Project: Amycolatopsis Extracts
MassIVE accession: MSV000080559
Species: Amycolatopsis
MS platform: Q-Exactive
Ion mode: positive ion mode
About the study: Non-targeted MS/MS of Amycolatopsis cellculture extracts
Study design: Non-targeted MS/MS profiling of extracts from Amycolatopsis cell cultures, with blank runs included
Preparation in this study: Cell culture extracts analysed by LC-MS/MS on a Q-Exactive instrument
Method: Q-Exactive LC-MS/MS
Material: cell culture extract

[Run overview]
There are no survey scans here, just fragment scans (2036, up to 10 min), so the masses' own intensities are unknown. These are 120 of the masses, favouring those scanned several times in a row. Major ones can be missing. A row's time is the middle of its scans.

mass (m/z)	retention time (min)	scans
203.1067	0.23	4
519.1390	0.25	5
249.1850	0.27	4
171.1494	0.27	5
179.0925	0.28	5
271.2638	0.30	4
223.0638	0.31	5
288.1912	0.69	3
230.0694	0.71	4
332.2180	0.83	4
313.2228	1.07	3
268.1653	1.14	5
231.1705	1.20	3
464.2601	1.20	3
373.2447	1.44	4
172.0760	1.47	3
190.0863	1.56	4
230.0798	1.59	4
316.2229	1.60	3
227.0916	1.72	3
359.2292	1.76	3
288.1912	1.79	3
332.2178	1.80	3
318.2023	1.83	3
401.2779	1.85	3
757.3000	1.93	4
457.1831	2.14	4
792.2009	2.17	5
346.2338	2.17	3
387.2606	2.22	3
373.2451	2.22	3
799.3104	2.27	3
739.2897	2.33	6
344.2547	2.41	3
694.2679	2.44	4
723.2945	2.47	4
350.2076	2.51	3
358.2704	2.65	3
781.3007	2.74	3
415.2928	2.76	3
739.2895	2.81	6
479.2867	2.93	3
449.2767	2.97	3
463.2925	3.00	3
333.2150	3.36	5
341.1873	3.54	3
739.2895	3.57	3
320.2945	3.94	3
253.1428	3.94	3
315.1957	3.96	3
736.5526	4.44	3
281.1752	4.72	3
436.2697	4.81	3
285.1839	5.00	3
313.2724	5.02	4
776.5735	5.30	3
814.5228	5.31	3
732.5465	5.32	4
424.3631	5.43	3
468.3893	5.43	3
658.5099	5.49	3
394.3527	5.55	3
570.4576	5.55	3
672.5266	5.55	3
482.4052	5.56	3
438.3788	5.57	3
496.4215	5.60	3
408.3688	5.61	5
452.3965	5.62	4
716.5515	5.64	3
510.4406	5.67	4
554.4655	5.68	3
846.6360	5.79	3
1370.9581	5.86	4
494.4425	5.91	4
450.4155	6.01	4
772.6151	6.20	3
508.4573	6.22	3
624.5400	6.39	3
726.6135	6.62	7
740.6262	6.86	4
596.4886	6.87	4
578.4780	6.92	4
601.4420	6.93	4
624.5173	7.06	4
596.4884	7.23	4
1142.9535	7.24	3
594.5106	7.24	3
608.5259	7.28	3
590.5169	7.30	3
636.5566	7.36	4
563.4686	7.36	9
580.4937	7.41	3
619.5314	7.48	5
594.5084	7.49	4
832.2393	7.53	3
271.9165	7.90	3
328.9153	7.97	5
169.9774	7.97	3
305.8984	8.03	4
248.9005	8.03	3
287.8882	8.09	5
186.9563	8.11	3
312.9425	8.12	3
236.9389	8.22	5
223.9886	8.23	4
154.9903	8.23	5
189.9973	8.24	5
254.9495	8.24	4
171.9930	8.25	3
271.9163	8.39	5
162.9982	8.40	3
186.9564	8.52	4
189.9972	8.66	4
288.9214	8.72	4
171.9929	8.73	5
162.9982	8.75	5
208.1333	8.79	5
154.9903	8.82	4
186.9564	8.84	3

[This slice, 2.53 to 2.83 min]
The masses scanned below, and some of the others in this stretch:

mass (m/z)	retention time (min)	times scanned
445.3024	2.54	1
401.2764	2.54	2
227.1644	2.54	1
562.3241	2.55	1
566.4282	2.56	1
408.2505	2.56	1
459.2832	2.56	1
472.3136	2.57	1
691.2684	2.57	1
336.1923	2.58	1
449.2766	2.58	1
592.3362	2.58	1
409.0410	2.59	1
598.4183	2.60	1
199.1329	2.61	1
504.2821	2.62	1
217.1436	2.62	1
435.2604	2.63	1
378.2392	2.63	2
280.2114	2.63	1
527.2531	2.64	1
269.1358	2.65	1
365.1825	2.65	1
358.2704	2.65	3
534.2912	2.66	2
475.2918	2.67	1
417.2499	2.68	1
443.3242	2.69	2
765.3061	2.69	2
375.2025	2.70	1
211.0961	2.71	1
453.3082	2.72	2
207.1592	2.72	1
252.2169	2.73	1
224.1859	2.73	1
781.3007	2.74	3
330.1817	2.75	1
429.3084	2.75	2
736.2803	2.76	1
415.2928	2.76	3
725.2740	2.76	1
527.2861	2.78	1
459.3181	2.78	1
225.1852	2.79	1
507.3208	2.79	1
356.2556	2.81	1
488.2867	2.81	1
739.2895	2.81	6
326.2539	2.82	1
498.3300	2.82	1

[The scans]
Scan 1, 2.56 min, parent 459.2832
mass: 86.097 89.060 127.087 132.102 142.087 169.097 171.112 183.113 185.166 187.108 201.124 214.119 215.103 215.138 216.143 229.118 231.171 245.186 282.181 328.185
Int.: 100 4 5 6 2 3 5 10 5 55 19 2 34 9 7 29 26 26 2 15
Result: Likely formula C21H38N4O7 ([M+H]+, ion C21H39N4O7+). (p = 0.92).
Peaks:
  m/z 86.097 C5H12N+
  m/z 89.060 C4H9O2+
  m/z 127.087 C6H11N2O+
  m/z 132.102 C6H14NO2+
  m/z 171.112 C8H15N2O2+
  m/z 183.113 C9H15N2O2+
  m/z 185.166 C10H21N2O+
  m/z 187.108 C8H15N2O3+
  m/z 201.124 C9H17N2O3+
  m/z 215.103 C9H15N2O4+
  m/z 215.138 C10H19N2O3+
  m/z 229.118 C10H17N2O4+
  m/z 231.171 C11H23N2O3+
  m/z 245.186 C12H25N2O3+

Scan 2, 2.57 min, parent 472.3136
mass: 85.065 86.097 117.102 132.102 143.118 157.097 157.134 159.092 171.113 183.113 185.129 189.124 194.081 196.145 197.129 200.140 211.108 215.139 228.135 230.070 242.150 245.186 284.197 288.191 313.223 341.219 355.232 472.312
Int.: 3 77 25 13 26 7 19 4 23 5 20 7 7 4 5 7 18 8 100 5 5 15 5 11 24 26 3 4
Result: Likely formula C22H41N5O6 ([M+H]+, ion C22H42N5O6+). (p = 0.96).
Peaks:
  m/z 86.097 C5H12N+
  m/z 117.102 C5H13N2O+
  m/z 132.102 C6H14NO2+
  m/z 143.118 C7H15N2O+
  m/z 157.097 C7H13N2O2+
  m/z 157.134 C8H17N2O+
  m/z 171.113 C8H15N2O2+
  m/z 183.113 C9H15N2O2+
  m/z 185.129 C9H17N2O2+
  m/z 189.124 C8H17N2O3+
  m/z 194.081 C10H12NO3+
  m/z 197.129 C10H17N2O2+
  m/z 200.140 C9H18N3O2+
  m/z 211.108 C10H15N2O3+
  m/z 215.139 C10H19N2O3+
  m/z 228.135 C10H18N3O3+
  m/z 242.150 C11H20N3O3+
  m/z 245.186 C12H25N2O3+
  m/z 284.197 C14H26N3O3+
  m/z 288.191 C13H26N3O4+
  m/z 313.223 C15H29N4O3+
  m/z 341.219 C16H29N4O4+
  m/z 472.312 C22H42N5O6+ (precursor)

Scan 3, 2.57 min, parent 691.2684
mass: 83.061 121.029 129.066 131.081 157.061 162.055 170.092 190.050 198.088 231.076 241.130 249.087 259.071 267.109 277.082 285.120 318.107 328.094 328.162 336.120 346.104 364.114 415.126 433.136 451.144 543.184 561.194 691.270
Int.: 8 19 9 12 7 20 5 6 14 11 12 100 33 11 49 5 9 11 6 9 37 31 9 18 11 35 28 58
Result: Small ions: 170.092 C7H12N3O2+, 157.061 C6H9N2O3+, 131.081 C5H11N2O2+, 129.066 C5H9N2O2+, 83.061 C4H7N2+. No formula scored well. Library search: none.

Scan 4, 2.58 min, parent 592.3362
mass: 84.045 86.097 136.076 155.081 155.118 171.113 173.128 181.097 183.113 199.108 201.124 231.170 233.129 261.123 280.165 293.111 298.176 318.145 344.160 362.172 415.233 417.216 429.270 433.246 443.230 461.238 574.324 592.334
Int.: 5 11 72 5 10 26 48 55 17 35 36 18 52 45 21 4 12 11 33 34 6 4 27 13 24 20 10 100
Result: Ion formula probably C29H46N5O8+. (p = 0.63). Class: Polypeptides.
Chance of each structure for C29H45N5O8 [M+H]+:
  0.14 Gluten exorphin C, CCC(C)C(NC(=O)C1CCCN1C(=O)C(N)Cc1ccc(O)cc1)C(=O)NC(CO)C(=O)NC(CC(C)C)C(=O)O
  0.86 something else
Peaks:
  m/z 84.045 C4H6NO+
  m/z 86.097 C5H12N+
  m/z 136.076 C8H10NO+
  m/z 155.081 C7H11N2O2+
  m/z 155.118 C8H15N2O+
  m/z 171.113 C8H15N2O2+
  m/z 173.128 C8H17N2O2+
  m/z 181.097 C9H13N2O2+
  m/z 183.113 C9H15N2O2+
  m/z 199.108 C9H15N2O3+
  m/z 201.124 C9H17N2O3+
  m/z 231.170 C11H23N2O3+
  m/z 233.129 C13H17N2O2+
  m/z 261.123 C14H17N2O3+
  m/z 280.165 C14H22N3O3+
  m/z 298.176 C14H24N3O4+
  m/z 318.145 C16H20N3O4+
  m/z 344.160 C18H22N3O4+
  m/z 362.172 C18H24N3O5+
  m/z 417.216 C26H29N2O3+
  m/z 429.270 C20H37N4O6+
  m/z 433.246 C22H33N4O5+
  m/z 443.230 C23H31N4O5+
  m/z 461.238 C23H33N4O6+
  m/z 574.324 C29H44N5O7+ (loss of H2O)
  m/z 592.334 C29H46N5O8+ (precursor)

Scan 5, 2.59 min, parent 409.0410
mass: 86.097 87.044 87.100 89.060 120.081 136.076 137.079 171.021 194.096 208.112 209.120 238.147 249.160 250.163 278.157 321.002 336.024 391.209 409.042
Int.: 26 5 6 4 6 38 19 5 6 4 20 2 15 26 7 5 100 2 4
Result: Small ions: 136.076 C8H10NO+, 120.081 C8H10N+, 86.097 C5H12N+. No formula scored well. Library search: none.

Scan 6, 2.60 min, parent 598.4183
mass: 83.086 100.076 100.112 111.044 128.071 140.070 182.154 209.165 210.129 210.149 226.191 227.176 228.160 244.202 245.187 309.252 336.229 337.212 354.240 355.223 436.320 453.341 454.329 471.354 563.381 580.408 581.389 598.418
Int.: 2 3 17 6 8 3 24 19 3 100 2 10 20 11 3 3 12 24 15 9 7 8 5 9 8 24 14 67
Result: Likely formula C30H55N5O7 ([M+H]+, ion C30H56N5O7+). (p = 0.89).
Peaks:
  m/z 100.112 C6H14N+
  m/z 111.044 C6H7O2+
  m/z 128.071 C6H10NO2+
  m/z 182.154 C11H20NO+
  m/z 209.165 C12H21N2O+
  m/z 210.149 C12H20NO2+
  m/z 227.176 C12H23N2O2+
  m/z 228.160 C12H22NO3+
  m/z 244.202 C12H26N3O2+
  m/z 336.229 C18H30N3O3+
  m/z 337.212 C18H29N2O4+
  m/z 355.223 C18H31N2O5+
  m/z 454.329 C24H44N3O5+
  m/z 471.354 C24H47N4O5+
  m/z 563.381 C30H51N4O6+ (loss of H2O + NH3)
  m/z 580.408 C30H54N5O6+ (loss of H2O)
  m/z 581.389 C30H53N4O7+ (loss of NH3)
  m/z 598.418 C30H56N5O7+ (precursor)

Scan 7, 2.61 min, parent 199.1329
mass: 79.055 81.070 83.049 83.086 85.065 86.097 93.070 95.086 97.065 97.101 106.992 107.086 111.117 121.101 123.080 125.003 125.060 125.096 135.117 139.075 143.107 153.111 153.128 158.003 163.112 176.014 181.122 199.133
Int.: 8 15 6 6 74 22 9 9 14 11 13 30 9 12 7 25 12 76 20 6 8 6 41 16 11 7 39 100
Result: The ion is best explained as C11H19O3+.
Peaks:
  m/z 79.055 C6H7+
  m/z 81.070 C6H9+
  m/z 83.049 C5H7O+
  m/z 83.086 C6H11+
  m/z 85.065 C5H9O+
  m/z 93.070 C7H9+
  m/z 95.086 C7H11+
  m/z 97.065 C6H9O+
  m/z 97.101 C7H13+
  m/z 107.086 C8H11+ (loss of C3H8O3)
  m/z 111.117 C8H15+ (loss of C3H4O3)
  m/z 121.101 C9H13+ (loss of C2H6O3)
  m/z 123.080 C8H11O+ (loss of C3H8O2)
  m/z 125.060 C7H9O2+ (loss of C4H10O)
  m/z 125.096 C8H13O+ (loss of C3H6O2)
  m/z 135.117 C10H15+ (loss of CH2O2 + H2O)
  m/z 139.075 C8H11O2+ (loss of C3H8O)
  m/z 143.107 C8H15O2+ (loss of C3H4O)
  m/z 153.128 C10H17O+ (loss of CH2O2)
  m/z 163.112 C11H15O+ (loss of 2 H2O)
  m/z 181.122 C11H17O2+ (loss of H2O)
  m/z 199.133 C11H19O3+ (precursor)

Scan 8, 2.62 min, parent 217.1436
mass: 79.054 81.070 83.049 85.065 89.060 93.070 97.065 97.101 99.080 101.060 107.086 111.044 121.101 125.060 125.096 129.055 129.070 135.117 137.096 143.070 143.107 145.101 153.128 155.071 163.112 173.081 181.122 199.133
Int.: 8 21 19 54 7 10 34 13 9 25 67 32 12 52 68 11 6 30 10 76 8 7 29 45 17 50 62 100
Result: Likely formula C11H20O4 ([M+H]+, ion C11H21O4+). (p = 0.90). Class: Oxolanes.
Chance of each structure for C11H20O4 [M+H]+:
  0.21 CCC(O)CC1CCC(C(C)C(=O)O)O1
  0.09 CC(O)C(C)C1CCC(C(C)C(=O)O)O1 (in silico)
  0.05 4,6-dihydroxy-3,5,7,8-tetramethyloxocan-2-one, CC1OC(=O)C(C)C(O)C(C)C(O)C1C
  0.03 4-hydroxy-7-[(2R)-2-hydroxybutyl]-3-methyloxepan-2-one, CCC(O)CC1CCC(O)C(C)C(=O)O1
  0.62 something else
Peaks:
  m/z 79.054 C6H7+
  m/z 81.070 C6H9+
  m/z 83.049 C5H7O+
  m/z 85.065 C5H9O+
  m/z 89.060 C4H9O2+
  m/z 93.070 C7H9+
  m/z 97.065 C6H9O+
  m/z 97.101 C7H13+
  m/z 99.080 C6H11O+
  m/z 101.060 C5H9O2+
  m/z 107.086 C8H11+
  m/z 111.044 C6H7O2+
  m/z 121.101 C9H13+
  m/z 125.096 C8H13O+ (loss of C3H8O3)
  m/z 129.055 C6H9O3+ (loss of C5H12O)
  m/z 129.070 C10H9+
  m/z 135.117 C10H15+
  m/z 137.096 C9H13O+
  m/z 143.070 C7H11O3+ (loss of C4H10O)
  m/z 143.107 C8H15O2+ (loss of C3H6O2)
  m/z 145.101 C11H13+
  m/z 153.128 C10H17O+ (loss of CH2O2 + H2O)
  m/z 155.071 C8H11O3+
  m/z 163.112 C11H15O+ (loss of 3 H2O)
  m/z 173.081 C8H13O4+ (loss of C3H8)
  m/z 181.122 C11H17O2+ (loss of 2 H2O)
  m/z 199.133 C11H19O3+ (loss of H2O)

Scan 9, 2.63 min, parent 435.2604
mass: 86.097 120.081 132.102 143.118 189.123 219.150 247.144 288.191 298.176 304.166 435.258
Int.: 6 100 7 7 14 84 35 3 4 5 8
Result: Likely formula C22H34N4O5 ([M+H]+, ion C22H35N4O5+). (p = 0.95).
Peaks:
  m/z 86.097 C5H12N+
  m/z 120.081 C8H10N+
  m/z 132.102 C6H14NO2+
  m/z 143.118 C7H15N2O+
  m/z 189.123 C8H17N2O3+
  m/z 219.150 C13H19N2O+
  m/z 247.144 C14H19N2O2+
  m/z 304.166 C16H22N3O3+
  m/z 435.258 C22H35N4O5+ (precursor)

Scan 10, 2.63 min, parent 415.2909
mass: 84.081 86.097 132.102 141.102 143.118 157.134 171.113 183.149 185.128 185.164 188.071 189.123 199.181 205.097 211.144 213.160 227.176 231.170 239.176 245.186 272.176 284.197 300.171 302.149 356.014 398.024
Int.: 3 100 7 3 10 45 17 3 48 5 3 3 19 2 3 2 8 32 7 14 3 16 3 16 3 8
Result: Likely formula C20H38N4O5 ([M+H]+, ion C20H39N4O5+). (p = 0.97).
Peaks:
  m/z 86.097 C5H12N+
  m/z 132.102 C6H14NO2+
  m/z 143.118 C7H15N2O+
  m/z 157.134 C8H17N2O+
  m/z 171.113 C8H15N2O2+
  m/z 185.128 C9H17N2O2+
  m/z 199.181 C11H23N2O+
  m/z 227.176 C12H23N2O2+
  m/z 231.170 C11H23N2O3+
  m/z 239.176 C13H23N2O2+
  m/z 245.186 C12H25N2O3+
  m/z 284.197 C14H26N3O3+

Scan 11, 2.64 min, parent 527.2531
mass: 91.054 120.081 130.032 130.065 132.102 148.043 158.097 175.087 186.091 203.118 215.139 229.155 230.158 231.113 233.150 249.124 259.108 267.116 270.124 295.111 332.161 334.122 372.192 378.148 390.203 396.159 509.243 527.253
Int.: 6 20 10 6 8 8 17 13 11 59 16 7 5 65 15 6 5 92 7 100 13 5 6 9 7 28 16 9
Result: Likely formula C24H38N4O7S ([M+H]+, ion C24H39N4O7S+). (p = 0.82).
Peaks:
  m/z 91.054 C7H7+
  m/z 120.081 C8H10N+
  m/z 130.032 C5H8NOS+
  m/z 130.065 C9H8N+
  m/z 132.102 C6H14NO2+
  m/z 148.043 C5H10NO2S+
  m/z 158.097 C11H12N+
  m/z 175.087 C10H11N2O+
  m/z 186.091 C12H12NO+
  m/z 203.118 C12H15N2O+
  m/z 215.139 C10H19N2O3+
  m/z 229.155 C11H21N2O3+
  m/z 230.158 C12H24NOS+
  m/z 231.113 C13H15N2O2+
  m/z 233.150 C10H21N2O4+
  m/z 249.124 C13H17N2O3+
  m/z 270.124 C15H16N3O2+
  m/z 295.111 C14H19N2O3S+
  m/z 332.161 C17H22N3O4+
  m/z 334.122 C16H20N3O3S+
  m/z 372.192 C20H26N3O4+
  m/z 378.148 C18H24N3O4S+
  m/z 390.203 C20H28N3O5+
  m/z 396.159 C18H26N3O5S+
  m/z 509.243 C24H37N4O6S+ (loss of H2O)
  m/z 527.253 C24H39N4O7S+ (precursor)

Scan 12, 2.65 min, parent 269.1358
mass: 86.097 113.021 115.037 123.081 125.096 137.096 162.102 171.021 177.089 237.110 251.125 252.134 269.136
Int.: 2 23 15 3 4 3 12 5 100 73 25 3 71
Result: Ion formula probably C12H22NaO5+. (p = 0.51).
Peaks:
  m/z 113.021 C3H6NaO3+
  m/z 115.037 C3H8NaO3+
  m/z 125.096 C8H13O+
  m/z 177.089 C9H14NaO2+ (loss of C3H8O3)
  m/z 237.110 C11H18NaO4+ (loss of CH4O)
  m/z 251.125 C12H20NaO4+ (loss of H2O)
  m/z 269.136 C12H22NaO5+ (precursor)

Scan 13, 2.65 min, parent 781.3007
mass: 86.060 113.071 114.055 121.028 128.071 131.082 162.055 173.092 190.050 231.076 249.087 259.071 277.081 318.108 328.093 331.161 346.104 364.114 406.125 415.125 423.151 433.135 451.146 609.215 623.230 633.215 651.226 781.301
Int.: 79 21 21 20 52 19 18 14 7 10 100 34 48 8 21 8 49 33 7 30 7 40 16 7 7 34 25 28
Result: Likely formula C32H44N8O15 ([M+H]+, ion C32H45N8O15+). (p = 0.98). Class: Carboxylic acids and derivatives.
Peaks:
  m/z 86.060 C4H8NO+
  m/z 113.071 C5H9N2O+
  m/z 114.055 C5H8NO2+
  m/z 121.028 C7H5O2+
  m/z 128.071 C6H10NO2+
  m/z 131.082 C5H11N2O2+
  m/z 162.055 C9H8NO2+
  m/z 173.092 C7H13N2O3+
  m/z 190.050 C10H8NO3+
  m/z 231.076 C12H11N2O3+
  m/z 249.087 C12H13N2O4+
  m/z 259.071 C13H11N2O4+
  m/z 277.081 C13H13N2O5+
  m/z 318.108 C15H16N3O5+
  m/z 328.093 C16H14N3O5+
  m/z 781.301 C32H45N8O15+ (precursor)

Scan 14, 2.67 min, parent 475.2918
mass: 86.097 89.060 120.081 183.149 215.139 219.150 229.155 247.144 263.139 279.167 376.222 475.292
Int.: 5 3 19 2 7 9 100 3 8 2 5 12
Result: Likely formula C25H38N4O5 ([M+H]+, ion C25H39N4O5+). (p = 0.97).
Chance of each structure for C25H38N4O5 [M+H]+:
  0.12 CCC(C)C(NC(=O)C1CCCN1C(=O)C(Cc1ccccc1)NC(=O)C(N)C(C)C)C(=O)O (in silico)
  0.05 CC(C)CC(NC(=O)C1CCCN1C(=O)C(Cc1ccccc1)NC(=O)C(N)C(C)C)C(=O)O (in silico)
  0.83 something else
Peaks:
  m/z 86.097 C5H12N+
  m/z 120.081 C8H10N+
  m/z 215.139 C10H19N2O3+
  m/z 219.150 C13H19N2O+
  m/z 229.155 C11H21N2O3+
  m/z 263.139 C14H19N2O3+
  m/z 376.222 C20H30N3O4+ (loss of C5H9NO)
  m/z 475.292 C25H39N4O5+ (precursor)

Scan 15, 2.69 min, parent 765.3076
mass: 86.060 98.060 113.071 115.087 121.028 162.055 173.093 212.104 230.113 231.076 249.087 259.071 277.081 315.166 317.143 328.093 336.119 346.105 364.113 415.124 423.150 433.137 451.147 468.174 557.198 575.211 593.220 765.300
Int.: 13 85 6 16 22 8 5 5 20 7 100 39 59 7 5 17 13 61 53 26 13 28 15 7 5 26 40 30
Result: Likely formula C32H44N8O14 ([M+H]+, ion C32H45N8O14+). (p = 0.77).
Peaks:
  m/z 86.060 C4H8NO+
  m/z 98.060 C5H8NO+
  m/z 113.071 C5H9N2O+
  m/z 115.087 C5H11N2O+
  m/z 121.028 C7H5O2+
  m/z 162.055 C9H8NO2+
  m/z 173.093 C7H13N2O3+
  m/z 212.104 C9H14N3O3+
  m/z 230.113 C9H16N3O4+
  m/z 231.076 C12H11N2O3+
  m/z 249.087 C12H13N2O4+
  m/z 259.071 C13H11N2O4+
  m/z 277.081 C13H13N2O5+
  m/z 468.174 C19H26N5O9+
  m/z 765.300 C32H45N8O14+ (precursor)

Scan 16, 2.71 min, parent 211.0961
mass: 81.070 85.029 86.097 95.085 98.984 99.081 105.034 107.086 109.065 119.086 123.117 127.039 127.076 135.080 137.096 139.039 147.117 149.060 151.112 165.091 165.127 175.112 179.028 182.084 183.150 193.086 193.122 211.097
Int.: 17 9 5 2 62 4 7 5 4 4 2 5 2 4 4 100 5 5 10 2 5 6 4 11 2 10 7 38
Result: The ion is C11H15O4+. (p = 0.98).
Peaks:
  m/z 81.070 C6H9+
  m/z 85.029 C4H5O2+
  m/z 105.034 C7H5O+
  m/z 107.086 C8H11+
  m/z 109.065 C7H9O+
  m/z 127.039 C6H7O3+ (loss of C5H8O)
  m/z 135.080 C9H11O+ (loss of C2H4O3)
  m/z 139.039 C7H7O3+ (loss of C4H8O)
  m/z 149.060 C9H9O2+ (loss of C2H6O2)
  m/z 193.086 C11H13O3+ (loss of H2O)
  m/z 211.097 C11H15O4+ (precursor)

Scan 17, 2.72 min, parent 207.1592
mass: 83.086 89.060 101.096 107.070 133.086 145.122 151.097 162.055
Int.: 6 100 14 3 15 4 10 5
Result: The ion is C10H23O4+. (p = 1.00). Class: Organooxygen compounds.
Peaks:
  m/z 83.086 C6H11+
  m/z 89.060 C4H9O2+
  m/z 101.096 C6H13O+
  m/z 133.086 C6H13O3+ (loss of C4H10O)
  m/z 151.097 C6H15O4+ (loss of C4H8)

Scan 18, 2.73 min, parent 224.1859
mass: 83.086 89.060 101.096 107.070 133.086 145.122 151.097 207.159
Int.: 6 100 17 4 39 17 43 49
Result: C10H22O4, seen as [M+NH4]+; assigned to Triethylene glycol monobutyl ether, CCCCOCCOCCOCCO. (p = 0.96). Class: Organooxygen compounds.
Chance of each structure for C10H22O4 [M+NH4]+:
  0.96 Triethylene glycol monobutyl ether, CCCCOCCOCCOCCO
  0.04 something else
Peaks:
  m/z 83.086 C6H11+
  m/z 89.060 C4H9O2+ (piece *CCOCCO)
  m/z 101.096 C6H13O+ (piece *CCOCCCC)
  m/z 107.070 C4H11O3+ (piece *OCCOCCO)
  m/z 145.122 C8H17O2+ (piece *CCOCCOCCCC)
  m/z 151.097 C6H15O4+ (piece *OCCOCCOCCO)
  m/z 207.159 C10H23O4+ (loss of NH3)

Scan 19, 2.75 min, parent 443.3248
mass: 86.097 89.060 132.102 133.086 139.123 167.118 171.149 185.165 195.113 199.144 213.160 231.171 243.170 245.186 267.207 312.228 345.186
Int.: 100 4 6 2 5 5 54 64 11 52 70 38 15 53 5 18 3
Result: Likely formula C22H42N4O5 ([M+H]+, ion C22H43N4O5+). (p = 0.95).
Peaks:
  m/z 86.097 C5H12N+
  m/z 132.102 C6H14NO2+
  m/z 139.123 C8H15N2+
  m/z 167.118 C9H15N2O+
  m/z 171.149 C9H19N2O+
  m/z 185.165 C10H21N2O+
  m/z 195.113 C10H15N2O2+
  m/z 199.144 C10H19N2O2+
  m/z 213.160 C11H21N2O2+
  m/z 231.171 C11H23N2O3+
  m/z 243.170 C12H23N2O3+
  m/z 245.186 C12H25N2O3+
  m/z 267.207 C15H27N2O2+
  m/z 312.228 C16H30N3O3+

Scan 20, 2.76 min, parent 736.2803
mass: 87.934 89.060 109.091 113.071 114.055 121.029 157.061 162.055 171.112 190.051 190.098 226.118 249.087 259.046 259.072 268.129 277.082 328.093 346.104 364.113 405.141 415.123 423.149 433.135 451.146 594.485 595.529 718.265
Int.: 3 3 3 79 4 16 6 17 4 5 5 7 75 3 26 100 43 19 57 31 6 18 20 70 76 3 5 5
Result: Small ions: 157.061 C6H9N2O3+, 113.071 C5H9N2O+. No formula scored well. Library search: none.

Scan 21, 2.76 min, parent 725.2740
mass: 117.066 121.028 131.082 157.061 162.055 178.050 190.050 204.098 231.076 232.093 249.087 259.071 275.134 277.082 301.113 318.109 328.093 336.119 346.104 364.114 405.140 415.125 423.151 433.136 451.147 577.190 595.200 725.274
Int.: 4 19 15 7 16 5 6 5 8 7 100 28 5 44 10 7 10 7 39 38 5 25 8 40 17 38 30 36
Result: Ranked ion formulas (unconfirmed): C28H45N4O18+, score 0.78; C33H45N2O16+, score 0.14. The first would be C28H44N4O18 as [M+H]+. Under C28H45N4O18+: assigned product ions: 595.200 C23H35N2O16+, 577.190 C23H33N2O15+, 451.147 C18H27O13+, 433.136 C18H25O12+, 415.125 C18H23O11+, 405.140 C17H25O11+, 346.104 C16H16N3O6+, 336.119 C15H18N3O6+, 328.093 C16H14N3O5+, 318.109 C15H16N3O5+, 277.082 C13H13N2O5+, 275.134 C10H19N4O5+, 259.071 C13H11N2O4+, 249.087 C12H13N2O4+, 232.093 C8H14N3O5+, 231.076 C12H11N2O3+, 204.098 C7H14N3O4+, 190.050 C10H8NO3+, 178.050 C9H8NO3+, 162.055 C9H8NO2+, 157.061 C6H9N2O3+, 131.082 C5H11N2O2+, 121.028 C7H5O2+, 117.066 C4H9N2O2+. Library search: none.

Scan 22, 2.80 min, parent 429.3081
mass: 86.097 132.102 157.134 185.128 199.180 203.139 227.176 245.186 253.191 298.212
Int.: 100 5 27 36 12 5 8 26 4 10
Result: Likely formula C21H40N4O5 ([M+H]+, ion C21H41N4O5+). (p = 0.98). Class: Polypeptides.
Peaks:
  m/z 86.097 C5H12N+
  m/z 132.102 C6H14NO2+
  m/z 157.134 C8H17N2O+
  m/z 185.128 C9H17N2O2+
  m/z 199.180 C11H23N2O+
  m/z 203.139 C9H19N2O3+
  m/z 227.176 C12H23N2O2+
  m/z 245.186 C12H25N2O3+
  m/z 298.212 C15H28N3O3+

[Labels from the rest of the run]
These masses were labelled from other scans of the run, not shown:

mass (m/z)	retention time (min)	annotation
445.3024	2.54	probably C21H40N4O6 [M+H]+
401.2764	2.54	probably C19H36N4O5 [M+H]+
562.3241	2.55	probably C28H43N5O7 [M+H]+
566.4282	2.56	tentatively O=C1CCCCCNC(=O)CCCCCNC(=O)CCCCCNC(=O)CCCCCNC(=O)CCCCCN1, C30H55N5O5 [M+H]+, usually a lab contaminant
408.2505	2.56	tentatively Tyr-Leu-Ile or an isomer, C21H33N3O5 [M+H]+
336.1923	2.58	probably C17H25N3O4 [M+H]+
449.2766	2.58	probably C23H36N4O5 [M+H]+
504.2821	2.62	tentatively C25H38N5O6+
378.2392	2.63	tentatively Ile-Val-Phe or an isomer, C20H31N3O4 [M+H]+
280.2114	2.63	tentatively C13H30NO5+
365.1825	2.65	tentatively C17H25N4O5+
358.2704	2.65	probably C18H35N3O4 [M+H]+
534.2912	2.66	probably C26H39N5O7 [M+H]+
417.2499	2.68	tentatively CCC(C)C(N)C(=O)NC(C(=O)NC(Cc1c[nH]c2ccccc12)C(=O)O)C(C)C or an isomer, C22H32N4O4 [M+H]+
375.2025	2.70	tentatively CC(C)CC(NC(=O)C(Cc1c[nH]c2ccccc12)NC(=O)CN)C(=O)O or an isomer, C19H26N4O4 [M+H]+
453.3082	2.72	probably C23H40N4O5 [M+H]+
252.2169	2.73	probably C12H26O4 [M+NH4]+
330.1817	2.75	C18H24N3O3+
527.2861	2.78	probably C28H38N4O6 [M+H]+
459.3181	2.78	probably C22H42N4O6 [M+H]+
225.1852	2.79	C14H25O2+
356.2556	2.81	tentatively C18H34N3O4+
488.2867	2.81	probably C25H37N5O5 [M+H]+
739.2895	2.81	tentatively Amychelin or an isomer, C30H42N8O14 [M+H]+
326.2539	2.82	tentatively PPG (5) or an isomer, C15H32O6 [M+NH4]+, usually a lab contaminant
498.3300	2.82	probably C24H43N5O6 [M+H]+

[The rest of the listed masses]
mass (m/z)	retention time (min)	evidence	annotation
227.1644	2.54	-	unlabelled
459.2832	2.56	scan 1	probably C21H38N4O7 [M+H]+
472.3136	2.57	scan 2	probably C22H41N5O6 [M+H]+
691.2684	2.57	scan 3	unlabelled
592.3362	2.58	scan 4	tentatively C29H46N5O8+
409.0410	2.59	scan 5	unlabelled
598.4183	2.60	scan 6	probably C30H55N5O7 [M+H]+
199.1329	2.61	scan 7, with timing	probably [M+H-H2O]+ of the molecule that gives 217.1436 (C11H20O4)
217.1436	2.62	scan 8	probably C11H20O4 [M+H]+
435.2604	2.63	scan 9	probably C22H34N4O5 [M+H]+
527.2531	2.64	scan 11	probably C24H38N4O7S [M+H]+
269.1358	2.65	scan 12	tentatively C12H22NaO5+
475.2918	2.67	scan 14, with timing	probably C25H38N4O5 [M+H]+, though it may just be [M+Na]+ of the molecule that gives 453.3082 (C23H40N4O5)
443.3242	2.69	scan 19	probably C22H42N4O5 [M+H]+
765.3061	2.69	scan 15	probably C32H44N8O14 [M+H]+
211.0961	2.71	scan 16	C11H15O4+
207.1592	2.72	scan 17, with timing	probably [M+H]+ of the molecule that gives 224.1859 (Triethylene glycol monobutyl ether), usually a lab contaminant
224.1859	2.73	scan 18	Triethylene glycol monobutyl ether, C10H22O4 [M+NH4]+, usually a lab contaminant
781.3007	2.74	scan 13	probably C32H44N8O15 [M+H]+
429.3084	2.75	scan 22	probably C21H40N4O5 [M+H]+
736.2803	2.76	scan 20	unlabelled
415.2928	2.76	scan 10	probably C20H38N4O5 [M+H]+
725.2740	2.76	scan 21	unlabelled
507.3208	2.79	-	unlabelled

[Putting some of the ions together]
- At 2.62 min, 2 masses probably come from one molecule, C11H20O4: 217.1436 [M+H]+ and 199.1329 [M+H-H2O]+.
- At 2.73 min, 2 masses probably come from one molecule, Triethylene glycol monobutyl ether (C10H22O4), usually a lab contaminant: 224.1859 [M+NH4]+ and 207.1592 [M+H]+.